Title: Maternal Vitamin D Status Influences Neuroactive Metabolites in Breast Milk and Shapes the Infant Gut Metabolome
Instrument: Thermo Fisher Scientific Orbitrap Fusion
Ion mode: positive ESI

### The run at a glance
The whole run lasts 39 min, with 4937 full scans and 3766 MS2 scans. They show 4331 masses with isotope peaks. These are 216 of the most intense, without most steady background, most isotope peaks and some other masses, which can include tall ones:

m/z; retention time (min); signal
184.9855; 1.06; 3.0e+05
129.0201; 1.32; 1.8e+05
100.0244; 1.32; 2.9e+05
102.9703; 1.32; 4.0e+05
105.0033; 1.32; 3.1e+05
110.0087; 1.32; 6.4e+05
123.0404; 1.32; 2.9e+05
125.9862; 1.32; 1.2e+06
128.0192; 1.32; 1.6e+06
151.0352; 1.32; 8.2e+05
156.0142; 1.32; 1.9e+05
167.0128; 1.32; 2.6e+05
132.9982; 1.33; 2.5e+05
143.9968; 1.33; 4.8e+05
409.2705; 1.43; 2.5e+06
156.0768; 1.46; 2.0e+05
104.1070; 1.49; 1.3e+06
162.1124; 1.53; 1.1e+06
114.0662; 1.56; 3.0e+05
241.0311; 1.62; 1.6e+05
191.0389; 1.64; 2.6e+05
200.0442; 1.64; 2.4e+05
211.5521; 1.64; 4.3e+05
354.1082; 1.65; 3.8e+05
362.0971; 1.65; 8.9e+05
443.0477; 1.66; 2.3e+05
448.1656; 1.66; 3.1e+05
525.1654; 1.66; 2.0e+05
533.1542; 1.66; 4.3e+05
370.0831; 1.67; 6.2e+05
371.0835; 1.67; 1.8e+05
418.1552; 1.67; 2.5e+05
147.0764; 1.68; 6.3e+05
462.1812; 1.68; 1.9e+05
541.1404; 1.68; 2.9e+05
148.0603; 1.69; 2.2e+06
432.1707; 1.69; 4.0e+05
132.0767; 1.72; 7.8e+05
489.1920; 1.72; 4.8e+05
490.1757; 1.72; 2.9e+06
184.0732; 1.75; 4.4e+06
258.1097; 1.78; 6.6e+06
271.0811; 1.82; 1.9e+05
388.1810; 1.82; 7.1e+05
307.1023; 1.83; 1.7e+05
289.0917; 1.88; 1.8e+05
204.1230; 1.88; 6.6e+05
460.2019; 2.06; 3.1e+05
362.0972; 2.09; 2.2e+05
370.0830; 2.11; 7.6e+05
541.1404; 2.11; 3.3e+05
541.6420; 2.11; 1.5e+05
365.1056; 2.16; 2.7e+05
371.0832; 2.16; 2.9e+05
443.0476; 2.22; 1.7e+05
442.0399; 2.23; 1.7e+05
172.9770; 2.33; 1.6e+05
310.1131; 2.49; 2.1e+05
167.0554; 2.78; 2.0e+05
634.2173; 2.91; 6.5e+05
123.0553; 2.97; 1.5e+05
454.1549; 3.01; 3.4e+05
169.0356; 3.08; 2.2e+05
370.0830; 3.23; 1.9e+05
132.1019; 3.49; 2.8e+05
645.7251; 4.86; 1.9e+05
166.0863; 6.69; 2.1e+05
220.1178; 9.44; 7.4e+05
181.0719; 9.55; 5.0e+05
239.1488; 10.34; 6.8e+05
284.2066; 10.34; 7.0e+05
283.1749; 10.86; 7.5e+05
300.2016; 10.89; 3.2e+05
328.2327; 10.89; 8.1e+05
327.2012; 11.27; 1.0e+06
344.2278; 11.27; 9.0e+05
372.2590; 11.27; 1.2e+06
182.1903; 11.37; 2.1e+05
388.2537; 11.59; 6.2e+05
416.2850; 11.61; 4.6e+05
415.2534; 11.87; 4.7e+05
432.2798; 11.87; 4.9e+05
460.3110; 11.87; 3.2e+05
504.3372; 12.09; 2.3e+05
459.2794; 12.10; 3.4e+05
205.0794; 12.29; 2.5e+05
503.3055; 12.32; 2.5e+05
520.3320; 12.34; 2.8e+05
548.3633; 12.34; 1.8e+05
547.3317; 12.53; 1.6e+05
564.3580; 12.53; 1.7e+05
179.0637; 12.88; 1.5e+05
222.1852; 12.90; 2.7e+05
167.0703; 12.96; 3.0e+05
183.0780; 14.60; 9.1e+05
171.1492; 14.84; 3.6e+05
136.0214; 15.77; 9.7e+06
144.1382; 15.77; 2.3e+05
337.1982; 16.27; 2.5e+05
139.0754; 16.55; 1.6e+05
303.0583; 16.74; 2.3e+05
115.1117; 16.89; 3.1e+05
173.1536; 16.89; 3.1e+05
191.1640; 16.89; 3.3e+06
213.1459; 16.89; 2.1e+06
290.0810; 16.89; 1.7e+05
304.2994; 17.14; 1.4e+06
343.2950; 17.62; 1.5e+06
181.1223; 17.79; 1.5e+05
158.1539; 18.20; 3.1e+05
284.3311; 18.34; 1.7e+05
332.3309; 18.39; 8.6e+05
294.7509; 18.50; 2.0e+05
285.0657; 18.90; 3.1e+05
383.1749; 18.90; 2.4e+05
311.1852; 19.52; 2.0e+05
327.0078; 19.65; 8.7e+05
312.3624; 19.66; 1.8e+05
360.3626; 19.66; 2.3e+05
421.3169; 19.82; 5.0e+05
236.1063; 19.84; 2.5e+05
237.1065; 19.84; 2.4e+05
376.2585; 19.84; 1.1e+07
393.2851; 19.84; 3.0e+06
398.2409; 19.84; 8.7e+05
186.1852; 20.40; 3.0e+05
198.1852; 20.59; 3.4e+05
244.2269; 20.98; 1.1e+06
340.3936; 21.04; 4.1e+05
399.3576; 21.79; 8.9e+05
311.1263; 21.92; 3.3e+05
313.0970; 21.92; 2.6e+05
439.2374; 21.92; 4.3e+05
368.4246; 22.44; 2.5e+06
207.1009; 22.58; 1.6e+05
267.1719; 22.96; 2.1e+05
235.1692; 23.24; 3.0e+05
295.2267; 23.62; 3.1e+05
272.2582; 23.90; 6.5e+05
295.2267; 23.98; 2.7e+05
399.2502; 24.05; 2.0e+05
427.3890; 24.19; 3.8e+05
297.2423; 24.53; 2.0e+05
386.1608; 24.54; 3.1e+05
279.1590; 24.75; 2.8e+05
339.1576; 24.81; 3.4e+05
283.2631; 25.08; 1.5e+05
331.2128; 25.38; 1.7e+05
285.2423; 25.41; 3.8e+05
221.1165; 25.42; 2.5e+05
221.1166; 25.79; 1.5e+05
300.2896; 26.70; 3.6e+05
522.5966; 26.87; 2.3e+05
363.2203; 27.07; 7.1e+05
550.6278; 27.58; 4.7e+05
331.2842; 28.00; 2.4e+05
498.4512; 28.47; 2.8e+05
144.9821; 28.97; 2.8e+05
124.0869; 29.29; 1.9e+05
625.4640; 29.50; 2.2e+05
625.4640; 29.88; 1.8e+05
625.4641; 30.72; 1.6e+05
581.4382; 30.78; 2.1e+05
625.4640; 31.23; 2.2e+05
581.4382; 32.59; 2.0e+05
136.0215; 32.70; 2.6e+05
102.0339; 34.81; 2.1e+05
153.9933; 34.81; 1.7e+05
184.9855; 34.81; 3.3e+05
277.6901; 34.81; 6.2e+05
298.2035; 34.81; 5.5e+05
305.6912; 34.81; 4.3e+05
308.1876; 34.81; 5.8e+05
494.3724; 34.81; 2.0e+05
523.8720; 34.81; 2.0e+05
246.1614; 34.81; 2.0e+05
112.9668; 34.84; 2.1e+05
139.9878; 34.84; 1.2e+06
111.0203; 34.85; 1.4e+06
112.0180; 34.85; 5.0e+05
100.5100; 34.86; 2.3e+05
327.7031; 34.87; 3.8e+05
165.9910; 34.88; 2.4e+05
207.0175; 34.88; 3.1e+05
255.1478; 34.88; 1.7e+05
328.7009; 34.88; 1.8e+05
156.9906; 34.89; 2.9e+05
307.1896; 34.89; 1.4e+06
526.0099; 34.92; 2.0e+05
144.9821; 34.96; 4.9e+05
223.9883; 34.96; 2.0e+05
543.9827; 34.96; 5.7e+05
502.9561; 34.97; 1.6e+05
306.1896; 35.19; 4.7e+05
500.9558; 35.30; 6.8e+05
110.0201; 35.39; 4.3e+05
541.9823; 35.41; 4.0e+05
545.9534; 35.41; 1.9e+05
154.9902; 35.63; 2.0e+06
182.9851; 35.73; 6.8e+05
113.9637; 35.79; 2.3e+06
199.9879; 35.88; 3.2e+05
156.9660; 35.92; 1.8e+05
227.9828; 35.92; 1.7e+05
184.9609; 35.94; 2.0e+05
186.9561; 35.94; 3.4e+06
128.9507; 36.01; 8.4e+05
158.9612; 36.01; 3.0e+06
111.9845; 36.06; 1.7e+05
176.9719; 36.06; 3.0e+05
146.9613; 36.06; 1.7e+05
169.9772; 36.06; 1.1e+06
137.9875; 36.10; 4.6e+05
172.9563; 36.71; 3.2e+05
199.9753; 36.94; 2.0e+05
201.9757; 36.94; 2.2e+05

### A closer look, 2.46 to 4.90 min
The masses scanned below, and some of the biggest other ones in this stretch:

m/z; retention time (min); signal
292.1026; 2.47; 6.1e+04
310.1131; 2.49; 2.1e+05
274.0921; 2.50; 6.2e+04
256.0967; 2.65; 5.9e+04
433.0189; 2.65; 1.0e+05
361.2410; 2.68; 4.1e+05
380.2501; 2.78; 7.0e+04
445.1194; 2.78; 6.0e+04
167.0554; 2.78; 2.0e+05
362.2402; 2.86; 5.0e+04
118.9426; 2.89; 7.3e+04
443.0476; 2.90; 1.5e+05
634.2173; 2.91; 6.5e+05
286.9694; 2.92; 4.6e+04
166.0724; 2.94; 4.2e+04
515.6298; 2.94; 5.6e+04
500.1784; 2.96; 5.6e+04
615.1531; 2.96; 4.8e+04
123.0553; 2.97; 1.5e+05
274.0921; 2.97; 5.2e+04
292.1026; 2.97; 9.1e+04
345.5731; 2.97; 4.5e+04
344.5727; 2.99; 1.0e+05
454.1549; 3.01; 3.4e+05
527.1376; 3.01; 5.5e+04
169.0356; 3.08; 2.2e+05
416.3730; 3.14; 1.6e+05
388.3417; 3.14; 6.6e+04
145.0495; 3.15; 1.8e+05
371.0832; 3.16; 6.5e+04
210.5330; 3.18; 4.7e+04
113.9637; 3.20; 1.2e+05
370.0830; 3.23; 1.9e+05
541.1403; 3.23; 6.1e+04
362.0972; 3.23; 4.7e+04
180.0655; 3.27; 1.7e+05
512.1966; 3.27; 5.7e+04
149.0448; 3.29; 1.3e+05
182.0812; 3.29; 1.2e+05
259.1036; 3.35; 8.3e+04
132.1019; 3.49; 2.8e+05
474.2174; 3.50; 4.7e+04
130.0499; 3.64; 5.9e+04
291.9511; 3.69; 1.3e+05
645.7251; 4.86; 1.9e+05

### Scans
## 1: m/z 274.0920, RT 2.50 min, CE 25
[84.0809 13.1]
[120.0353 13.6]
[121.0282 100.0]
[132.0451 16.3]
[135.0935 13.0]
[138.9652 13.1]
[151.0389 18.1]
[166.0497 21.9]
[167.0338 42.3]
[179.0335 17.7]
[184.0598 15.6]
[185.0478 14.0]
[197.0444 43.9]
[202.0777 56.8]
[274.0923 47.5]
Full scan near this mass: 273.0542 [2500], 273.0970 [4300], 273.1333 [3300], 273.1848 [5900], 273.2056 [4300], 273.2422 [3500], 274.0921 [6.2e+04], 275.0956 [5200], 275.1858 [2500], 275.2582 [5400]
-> Likely 5-N-Acetyl-2-deoxy-2,3-didehydro-neuraminic acid, CC(=O)NC1C(O)C=C(C(=O)O)OC1C(O)C(O)CO (C11H17NO8, [M+H-H2O]+). Estimated probability 0.76.
Structure candidates for C11H17NO8 [M+H-H2O]+, most likely first: 5-N-Acetyl-2-deoxy-2,3-didehydro-neuraminic acid, CC(=O)NC1C(O)C=C(C(=O)O)OC1C(O)C(O)CO (0.76); other (0.24)
Assigned peaks: 274.0923 = C11H16NO7+ precursor; 197.0444 = C9H9O5+ loss of C2H7NO2; 185.0478 = C11H7NO2+•; 184.0598 = C8H10NO4+ loss of C3H6O3; 179.0335 = C9H7O4+; 167.0338 = C8H7O4+ loss of C3H9NO3; 166.0497 = C8H8NO3+ loss of C3H8O4; 151.0389 = C8H7O3+ loss of C3H9NO4; 132.0451 = C8H6NO+; 121.0282 = C7H5O2+ loss of C4H11NO5; 84.0809 = C5H10N+ loss of C6H6O7

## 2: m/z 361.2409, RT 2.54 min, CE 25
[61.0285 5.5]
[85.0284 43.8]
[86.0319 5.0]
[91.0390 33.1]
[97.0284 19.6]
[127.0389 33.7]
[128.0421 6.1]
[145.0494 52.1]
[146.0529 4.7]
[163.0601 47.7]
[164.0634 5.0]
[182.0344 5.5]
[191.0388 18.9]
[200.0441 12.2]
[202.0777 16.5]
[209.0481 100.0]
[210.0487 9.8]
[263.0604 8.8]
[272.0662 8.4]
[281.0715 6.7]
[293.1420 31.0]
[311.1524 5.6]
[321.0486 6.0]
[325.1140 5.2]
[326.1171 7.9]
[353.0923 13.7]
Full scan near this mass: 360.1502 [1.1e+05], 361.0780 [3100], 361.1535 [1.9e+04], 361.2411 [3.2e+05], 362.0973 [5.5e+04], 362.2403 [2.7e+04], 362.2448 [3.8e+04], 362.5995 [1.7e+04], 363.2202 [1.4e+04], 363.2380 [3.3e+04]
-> Small ions: 127.0389 C6H7O3+, 97.0284 C5H5O2+, 91.0390 C3H7O3+, 85.0284 C4H5O2+, 61.0285 C2H5O2+.

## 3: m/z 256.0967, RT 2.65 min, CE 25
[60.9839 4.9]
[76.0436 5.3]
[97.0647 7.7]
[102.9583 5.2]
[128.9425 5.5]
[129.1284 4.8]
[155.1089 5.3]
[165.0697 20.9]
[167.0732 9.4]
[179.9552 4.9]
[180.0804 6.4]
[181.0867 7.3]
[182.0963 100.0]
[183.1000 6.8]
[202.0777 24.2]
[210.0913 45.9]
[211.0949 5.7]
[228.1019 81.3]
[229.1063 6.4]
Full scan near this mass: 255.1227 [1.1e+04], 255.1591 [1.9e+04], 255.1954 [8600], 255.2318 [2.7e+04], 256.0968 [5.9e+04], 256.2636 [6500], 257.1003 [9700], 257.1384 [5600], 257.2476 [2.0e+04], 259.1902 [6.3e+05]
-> C15H14NO3+; most likely C15H13NO3 as [M+H]+. No structure assigned. Estimated probability 0.78.
Structure candidates for C15H13NO3 [M+H]+, most likely first: O=Cc1ccc2n1C(Cc1ccccc1)C(=O)OC2 (0.16); other (0.84)
Assigned peaks: 228.1019 = C14H14NO2+ loss of CO; 210.0913 = C14H12NO+ loss of CH2O2; 182.0963 = C13H12N+ loss of C2H2O3; 180.0804 = C13H10N+ loss of C2H4O3; 165.0697 = C13H9+ loss of C2H5NO3; 97.0647 = C6H9O+ loss of C9H5NO2

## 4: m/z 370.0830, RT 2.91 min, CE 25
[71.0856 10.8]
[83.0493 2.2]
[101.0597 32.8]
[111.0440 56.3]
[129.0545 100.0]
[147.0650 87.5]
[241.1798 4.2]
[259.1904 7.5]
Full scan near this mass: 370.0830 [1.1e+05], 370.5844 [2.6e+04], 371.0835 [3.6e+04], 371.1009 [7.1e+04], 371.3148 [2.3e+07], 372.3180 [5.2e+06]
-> Reads as magnesium adduct ion (MgC10H20NO12+). Estimated probability 0.51.

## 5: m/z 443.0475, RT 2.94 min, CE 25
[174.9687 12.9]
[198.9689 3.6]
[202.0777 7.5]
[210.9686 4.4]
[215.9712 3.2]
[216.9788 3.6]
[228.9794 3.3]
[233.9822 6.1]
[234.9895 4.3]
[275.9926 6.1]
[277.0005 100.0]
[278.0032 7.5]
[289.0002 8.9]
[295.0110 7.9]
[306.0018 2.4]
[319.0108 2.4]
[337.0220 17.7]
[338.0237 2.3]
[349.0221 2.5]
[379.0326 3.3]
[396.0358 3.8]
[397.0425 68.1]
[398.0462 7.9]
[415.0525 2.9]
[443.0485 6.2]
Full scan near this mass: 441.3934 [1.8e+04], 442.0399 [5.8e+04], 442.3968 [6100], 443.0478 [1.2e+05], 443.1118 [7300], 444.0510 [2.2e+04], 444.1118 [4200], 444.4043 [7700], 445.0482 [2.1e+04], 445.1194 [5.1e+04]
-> Losses from the precursor: CH2O2 to 397.0425.

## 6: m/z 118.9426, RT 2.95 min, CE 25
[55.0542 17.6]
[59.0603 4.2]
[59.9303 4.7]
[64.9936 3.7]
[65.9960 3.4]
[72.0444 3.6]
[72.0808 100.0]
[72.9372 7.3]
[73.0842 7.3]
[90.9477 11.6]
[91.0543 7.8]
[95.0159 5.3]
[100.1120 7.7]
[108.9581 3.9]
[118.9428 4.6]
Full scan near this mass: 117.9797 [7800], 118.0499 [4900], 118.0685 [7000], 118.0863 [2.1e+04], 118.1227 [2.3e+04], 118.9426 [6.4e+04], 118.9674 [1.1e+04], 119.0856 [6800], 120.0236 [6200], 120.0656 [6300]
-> Losses from the precursor: CO to 90.9477.

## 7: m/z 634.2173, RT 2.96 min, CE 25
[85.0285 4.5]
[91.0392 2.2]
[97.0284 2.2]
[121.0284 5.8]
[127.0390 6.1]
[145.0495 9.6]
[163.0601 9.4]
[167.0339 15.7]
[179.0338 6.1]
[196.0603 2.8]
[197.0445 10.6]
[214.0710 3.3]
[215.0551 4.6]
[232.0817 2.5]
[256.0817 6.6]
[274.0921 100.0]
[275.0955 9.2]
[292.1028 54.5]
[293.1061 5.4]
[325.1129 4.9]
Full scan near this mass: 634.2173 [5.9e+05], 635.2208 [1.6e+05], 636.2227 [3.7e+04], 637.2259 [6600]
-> C23H40NO19+; most likely C23H39NO19 as [M+H]+. No structure assigned. Estimated probability 0.98.
Assigned peaks: 325.1129 = C12H21O10+; 292.1028 = C11H18NO8+; 274.0921 = C11H16NO7+; 256.0817 = C11H14NO6+; 215.0551 = C9H11O6+; 197.0445 = C9H9O5+; 179.0338 = C9H7O4+; 167.0339 = C8H7O4+; 163.0601 = C6H11O5+; 145.0495 = C6H9O4+; 127.0390 = C6H7O3+; 121.0284 = C7H5O2+; 85.0285 = C4H5O2+

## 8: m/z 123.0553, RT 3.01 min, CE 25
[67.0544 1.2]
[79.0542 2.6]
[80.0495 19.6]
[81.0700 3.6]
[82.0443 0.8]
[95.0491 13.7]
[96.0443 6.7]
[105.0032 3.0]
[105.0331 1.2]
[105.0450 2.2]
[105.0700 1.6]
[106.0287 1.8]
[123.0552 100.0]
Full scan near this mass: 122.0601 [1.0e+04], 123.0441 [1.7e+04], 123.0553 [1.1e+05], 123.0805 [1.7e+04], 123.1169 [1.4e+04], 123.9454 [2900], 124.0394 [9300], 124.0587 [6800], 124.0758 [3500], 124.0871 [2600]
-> Likely Nicotinamide, NC(=O)c1cccnc1 (C6H6N2O, [M+H]+). Estimated probability 0.82. Likely class: Pyridines and derivatives.
Structure candidates for C6H6N2O [M+H]+, most likely first: Nicotinamide, NC(=O)c1cccnc1 (0.82); other (0.18)
Assigned peaks: 123.0552 = C6H7N2O+ precursor; 106.0287 = C6H4NO+ loss of NH3; 105.0450 = C6H5N2+ loss of H2O; 96.0443 = C5H6NO+ loss of HCN; 80.0495 = C5H6N+ loss of HNCO; 67.0544 = C5H7+ loss of CN2O

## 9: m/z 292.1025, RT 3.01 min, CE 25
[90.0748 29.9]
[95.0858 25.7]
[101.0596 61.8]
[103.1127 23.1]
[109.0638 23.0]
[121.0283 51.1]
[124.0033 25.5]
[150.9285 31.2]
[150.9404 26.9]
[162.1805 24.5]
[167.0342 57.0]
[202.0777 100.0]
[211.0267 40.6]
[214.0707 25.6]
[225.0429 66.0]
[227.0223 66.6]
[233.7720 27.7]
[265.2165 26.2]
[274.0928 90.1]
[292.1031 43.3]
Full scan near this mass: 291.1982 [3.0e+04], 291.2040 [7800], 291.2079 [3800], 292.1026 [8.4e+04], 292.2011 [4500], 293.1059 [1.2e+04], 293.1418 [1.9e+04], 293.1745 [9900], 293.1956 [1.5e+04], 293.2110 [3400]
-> Appears at about the same time as scan 7, which has this ion among its fragments, so it may be a piece formed before the scan. From this scan alone: Tentative composition C11H18NO8+.

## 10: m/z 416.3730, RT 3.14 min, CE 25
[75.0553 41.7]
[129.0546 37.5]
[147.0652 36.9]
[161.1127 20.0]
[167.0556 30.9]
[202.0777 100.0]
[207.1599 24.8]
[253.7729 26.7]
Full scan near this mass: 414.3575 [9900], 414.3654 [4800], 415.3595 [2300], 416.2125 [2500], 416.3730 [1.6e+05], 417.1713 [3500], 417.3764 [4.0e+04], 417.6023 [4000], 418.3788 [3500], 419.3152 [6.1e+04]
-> Tentative composition C24H50NO4+.

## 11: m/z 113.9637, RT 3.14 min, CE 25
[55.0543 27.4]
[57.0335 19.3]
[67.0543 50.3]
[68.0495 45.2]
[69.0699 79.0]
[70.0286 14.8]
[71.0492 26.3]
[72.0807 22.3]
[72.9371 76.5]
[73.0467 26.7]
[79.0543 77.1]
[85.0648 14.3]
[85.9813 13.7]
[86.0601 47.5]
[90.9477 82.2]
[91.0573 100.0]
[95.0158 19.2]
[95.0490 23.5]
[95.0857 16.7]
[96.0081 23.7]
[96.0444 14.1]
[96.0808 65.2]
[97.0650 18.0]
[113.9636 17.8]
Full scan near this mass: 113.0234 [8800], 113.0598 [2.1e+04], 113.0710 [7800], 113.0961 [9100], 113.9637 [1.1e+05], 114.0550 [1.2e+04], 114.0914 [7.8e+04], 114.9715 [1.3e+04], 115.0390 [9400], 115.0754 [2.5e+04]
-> No annotation.

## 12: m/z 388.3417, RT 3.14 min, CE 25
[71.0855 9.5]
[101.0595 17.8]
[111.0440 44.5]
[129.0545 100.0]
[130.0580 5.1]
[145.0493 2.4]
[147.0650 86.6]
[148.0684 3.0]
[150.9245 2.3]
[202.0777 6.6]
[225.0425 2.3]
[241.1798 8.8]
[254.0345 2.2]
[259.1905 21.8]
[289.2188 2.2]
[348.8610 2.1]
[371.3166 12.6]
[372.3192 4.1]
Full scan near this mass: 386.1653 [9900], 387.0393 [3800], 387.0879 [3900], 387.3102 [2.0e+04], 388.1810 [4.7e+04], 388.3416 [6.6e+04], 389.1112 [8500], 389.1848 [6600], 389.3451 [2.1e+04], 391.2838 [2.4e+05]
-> Likely Di(2-ethylhexyl) adipate, CCCCC(CC)COC(=O)CCCCC(=O)OCC(CC)CCCC (C22H42O4, [M+NH4]+). Estimated probability 0.70. Likely class: Fatty Acyls.
Structure candidates for C22H42O4 [M+NH4]+, most likely first: Di(2-ethylhexyl) adipate, CCCCC(CC)COC(=O)CCCCC(=O)OCC(CC)CCCC (0.70); Dioctyl adipate, CCCCCCCCOC(=O)CCCCC(=O)OCCCCCCCC (0.13); bis(6-methylheptyl) hexanedioate, CC(C)CCCCCOC(=O)CCCCC(=O)OCCCCCC(C)C (0.03); bis(2,2,4-trimethylpentyl) hexanedioate, CC(C)CC(C)(C)COC(=O)CCCCC(=O)OCC(C)(C)CC(C)C (0.03); other (0.11)
Assigned peaks: 371.3166 = C22H43O4+ loss of NH3; 259.1905 = C14H27O4+ (piece *OC(=O)CCCCC(=O)OCC(CC)CCCC); 147.0650 = C6H11O4+; 129.0545 = C6H9O3+; 111.0440 = C6H7O2+; 101.0595 = C5H9O2+; 71.0855 = C5H11+

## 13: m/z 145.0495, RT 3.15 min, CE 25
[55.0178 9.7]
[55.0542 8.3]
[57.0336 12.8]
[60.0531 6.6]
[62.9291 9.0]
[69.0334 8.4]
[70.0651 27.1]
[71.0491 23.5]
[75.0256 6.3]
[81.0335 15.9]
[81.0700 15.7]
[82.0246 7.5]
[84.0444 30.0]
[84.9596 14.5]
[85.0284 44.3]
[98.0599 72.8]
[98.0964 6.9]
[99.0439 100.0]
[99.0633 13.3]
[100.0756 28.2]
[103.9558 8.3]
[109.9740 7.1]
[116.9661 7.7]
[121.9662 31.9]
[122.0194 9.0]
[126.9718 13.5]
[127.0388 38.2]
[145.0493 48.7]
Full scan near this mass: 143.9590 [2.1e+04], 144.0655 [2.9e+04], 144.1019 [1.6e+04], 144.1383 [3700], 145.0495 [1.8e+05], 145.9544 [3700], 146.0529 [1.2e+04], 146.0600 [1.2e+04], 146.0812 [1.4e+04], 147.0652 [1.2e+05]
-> Losses from the precursor: H2O to 127.0388, CH2O2 to 99.0439, C2H4O2 to 85.0284, C2H2O3 to 71.0491. Small ions: 127.0388 C6H7O3+, 99.0439 C5H7O2+, 85.0284 C4H5O2+, 84.0444 C4H6NO+, 81.0335 C5H5O+, 71.0491 C4H7O+, 69.0334 C4H5O+, 57.0336 C3H5O+, 55.0542 C4H7+, 55.0178 C3H3O+.

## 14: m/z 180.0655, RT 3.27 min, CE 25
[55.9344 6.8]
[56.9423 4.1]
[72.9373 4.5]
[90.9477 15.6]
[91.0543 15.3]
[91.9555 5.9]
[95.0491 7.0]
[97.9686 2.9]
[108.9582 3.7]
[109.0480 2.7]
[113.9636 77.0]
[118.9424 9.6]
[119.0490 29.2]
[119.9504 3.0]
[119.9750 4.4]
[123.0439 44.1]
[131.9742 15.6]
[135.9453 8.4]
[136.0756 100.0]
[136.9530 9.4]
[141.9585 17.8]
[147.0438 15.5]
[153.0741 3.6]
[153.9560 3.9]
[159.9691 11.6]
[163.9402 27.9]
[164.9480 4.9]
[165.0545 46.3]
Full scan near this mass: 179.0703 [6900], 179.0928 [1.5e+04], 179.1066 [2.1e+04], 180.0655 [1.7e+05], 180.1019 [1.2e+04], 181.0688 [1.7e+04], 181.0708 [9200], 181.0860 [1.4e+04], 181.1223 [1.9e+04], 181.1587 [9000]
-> Composition C9H10NO3+; not identified further. This scan alone may not settle the call.

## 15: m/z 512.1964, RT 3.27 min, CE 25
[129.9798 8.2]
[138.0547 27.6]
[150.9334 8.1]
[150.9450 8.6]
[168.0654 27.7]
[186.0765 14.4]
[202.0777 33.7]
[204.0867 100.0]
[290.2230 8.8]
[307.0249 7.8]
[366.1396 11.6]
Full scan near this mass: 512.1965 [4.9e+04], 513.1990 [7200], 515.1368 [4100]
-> [M+H-H2O]+ of C20H35NO15; a weak lead is globo-H, CC(=O)NC1C(O)OC(CO)C(O)C1OC1OC(CO)C(O)C(O)C1OC1OC(C)C(O)C(O)C1O or something close to it. Estimated probability 0.52. Likely class: Organooxygen compounds.
Structure candidates for C20H35NO15 [M+H-H2O]+, most likely first: globo-H, CC(=O)NC1C(O)OC(CO)C(O)C1OC1OC(CO)C(O)C(O)C1OC1OC(C)C(O)C(O)C1O (0.18); Glycan Le-X Trisaccharide, CC(=O)NC1C(O)OC(CO)C(OC2OC(CO)C(O)C(O)C2O)C1OC1OC(C)C(O)C(O)C1O (0.08); Glycan Le-A Trisaccharide, CC(=O)NC1C(O)OC(CO)C(OC2OC(C)C(O)C(O)C2O)C1OC1OC(CO)C(O)C(O)C1O (0.06); other (0.68)
Assigned peaks: 366.1396 = C14H24NO10+ loss of C6H10O4; 204.0867 = C8H14NO5+; 186.0765 = C8H12NO4+; 168.0654 = C8H10NO3+; 138.0547 = C7H8NO2+

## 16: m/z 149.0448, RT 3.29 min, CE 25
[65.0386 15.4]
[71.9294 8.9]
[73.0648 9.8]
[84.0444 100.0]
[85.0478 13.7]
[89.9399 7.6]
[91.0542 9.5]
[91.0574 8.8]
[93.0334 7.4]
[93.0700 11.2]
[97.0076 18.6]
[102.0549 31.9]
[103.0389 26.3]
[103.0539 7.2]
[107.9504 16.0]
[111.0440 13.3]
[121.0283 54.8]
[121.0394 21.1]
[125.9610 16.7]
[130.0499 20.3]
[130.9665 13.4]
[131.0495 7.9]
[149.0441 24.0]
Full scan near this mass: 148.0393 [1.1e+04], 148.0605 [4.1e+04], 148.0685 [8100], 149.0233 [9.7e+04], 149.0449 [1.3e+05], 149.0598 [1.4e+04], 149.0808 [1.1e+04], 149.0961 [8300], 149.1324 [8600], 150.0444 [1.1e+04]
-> Small ions: 111.0440 C6H7O2+, 103.0389 C4H7O3+, 84.0444 C4H6NO+, 73.0648 C4H9O+. The spectrum may be mixed.

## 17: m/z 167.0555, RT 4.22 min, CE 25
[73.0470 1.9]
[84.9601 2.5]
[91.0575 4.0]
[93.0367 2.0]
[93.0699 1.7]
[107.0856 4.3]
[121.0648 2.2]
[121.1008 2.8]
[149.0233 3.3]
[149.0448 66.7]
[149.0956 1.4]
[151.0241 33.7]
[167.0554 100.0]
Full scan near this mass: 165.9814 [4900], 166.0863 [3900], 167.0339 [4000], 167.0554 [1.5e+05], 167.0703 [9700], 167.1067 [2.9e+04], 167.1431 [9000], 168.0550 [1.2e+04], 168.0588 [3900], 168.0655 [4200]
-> C6H7N4O2+; most likely C6H6N4O2 as [M+H]+. No structure assigned. This scan alone may not settle the call. Estimated probability 0.87.
Structure candidates for C6H6N4O2 [M+H]+, most likely first: 3-Methylxanthine, Cn1c(=O)[nH]c(=O)c2[nH]cnc21 (0.19); 7-methylxanthine, Cn1cnc2nc(O)nc(O)c21 (0.04); 7-methyl-3,9-dihydropurine-2,8-dione, Cn1c(=O)[nH]c2[nH]c(=O)ncc21 (0.03); other (0.74)
Assigned peaks: 167.0554 = C6H7N4O2+ precursor; 151.0241 = C5H3N4O2+ loss of CH4; 149.0448 = C6H5N4O+ loss of H2O

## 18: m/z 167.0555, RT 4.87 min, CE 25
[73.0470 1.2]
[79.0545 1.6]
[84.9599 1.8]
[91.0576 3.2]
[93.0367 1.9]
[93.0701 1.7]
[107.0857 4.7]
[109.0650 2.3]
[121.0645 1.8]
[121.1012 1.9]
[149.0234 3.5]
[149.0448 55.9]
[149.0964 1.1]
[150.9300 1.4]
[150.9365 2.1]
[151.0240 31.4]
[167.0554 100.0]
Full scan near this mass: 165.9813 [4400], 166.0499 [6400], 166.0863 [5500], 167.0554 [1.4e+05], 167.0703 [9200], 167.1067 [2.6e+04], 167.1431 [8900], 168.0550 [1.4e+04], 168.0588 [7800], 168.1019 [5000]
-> Reads as siloxane background ion. Estimated probability 0.95.

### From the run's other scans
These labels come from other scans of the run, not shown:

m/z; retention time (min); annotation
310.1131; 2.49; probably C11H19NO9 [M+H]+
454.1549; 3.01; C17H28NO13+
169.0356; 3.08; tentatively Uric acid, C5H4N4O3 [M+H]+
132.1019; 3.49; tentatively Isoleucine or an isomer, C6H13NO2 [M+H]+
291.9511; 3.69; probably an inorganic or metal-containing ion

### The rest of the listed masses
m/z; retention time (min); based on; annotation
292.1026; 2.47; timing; probably [M+H]+ of the molecule that gives 274.0921 (C11H17NO8)
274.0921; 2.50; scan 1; likely 5-N-Acetyl-2-deoxy-2,3-didehydro-neuraminic acid, C11H17NO8 [M+H-H2O]+
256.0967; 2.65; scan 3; probably C15H13NO3 [M+H]+
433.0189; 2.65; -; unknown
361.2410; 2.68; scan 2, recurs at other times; unknown (perhaps background, or a peak's tail)
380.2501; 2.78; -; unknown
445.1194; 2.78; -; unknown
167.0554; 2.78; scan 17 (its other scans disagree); probably C6H6N4O2 [M+H]+
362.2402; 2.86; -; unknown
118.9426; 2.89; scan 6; unknown
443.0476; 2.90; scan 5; unknown
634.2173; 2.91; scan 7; probably C23H39NO19 [M+H]+
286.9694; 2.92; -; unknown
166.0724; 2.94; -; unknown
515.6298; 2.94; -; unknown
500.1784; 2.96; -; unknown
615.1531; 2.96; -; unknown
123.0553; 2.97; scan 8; likely Nicotinamide, C6H6N2O [M+H]+
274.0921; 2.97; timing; probably an in-source fragment of the molecule that gives 634.2173 (C23H39NO19)
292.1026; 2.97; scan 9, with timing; C11H18NO8+, probably an in-source fragment of the molecule that gives 634.2173 (C23H39NO19)
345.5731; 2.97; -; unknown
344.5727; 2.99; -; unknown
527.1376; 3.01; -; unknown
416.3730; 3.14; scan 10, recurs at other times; tentatively C24H50NO4+ (perhaps background, or a peak's tail)
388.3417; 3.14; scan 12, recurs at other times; likely Di(2-ethylhexyl) adipate, C22H42O4 [M+NH4]+, usually a lab contaminant (perhaps background, or a peak's tail)
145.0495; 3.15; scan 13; unknown
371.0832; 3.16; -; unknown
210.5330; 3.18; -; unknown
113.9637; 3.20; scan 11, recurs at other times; unknown (perhaps background, or a peak's tail)
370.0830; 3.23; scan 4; probably a magnesium adduct ion
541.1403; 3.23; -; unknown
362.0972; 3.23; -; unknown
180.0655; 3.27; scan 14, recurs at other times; probably C9H10NO3+ (perhaps background, or a peak's tail)
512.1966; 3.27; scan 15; tentatively globo-H or an isomer, C20H35NO15 [M+H-H2O]+
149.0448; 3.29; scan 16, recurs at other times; unknown (perhaps background, or a peak's tail)
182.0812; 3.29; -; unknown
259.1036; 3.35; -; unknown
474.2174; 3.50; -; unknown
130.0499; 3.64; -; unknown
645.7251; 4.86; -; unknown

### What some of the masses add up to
- At 2.50 min, 2 masses probably come from one molecule, likely 5-N-Acetyl-2-deoxy-2,3-didehydro-neuraminic acid (C11H17NO8): 274.0921 [M+H-H2O]+ and 292.1026 [M+H]+.
- At 2.91 min, 3 masses probably come from one molecule, C23H39NO19: 634.2173 [M+H]+, 274.0921 fragment and 292.1026 fragment.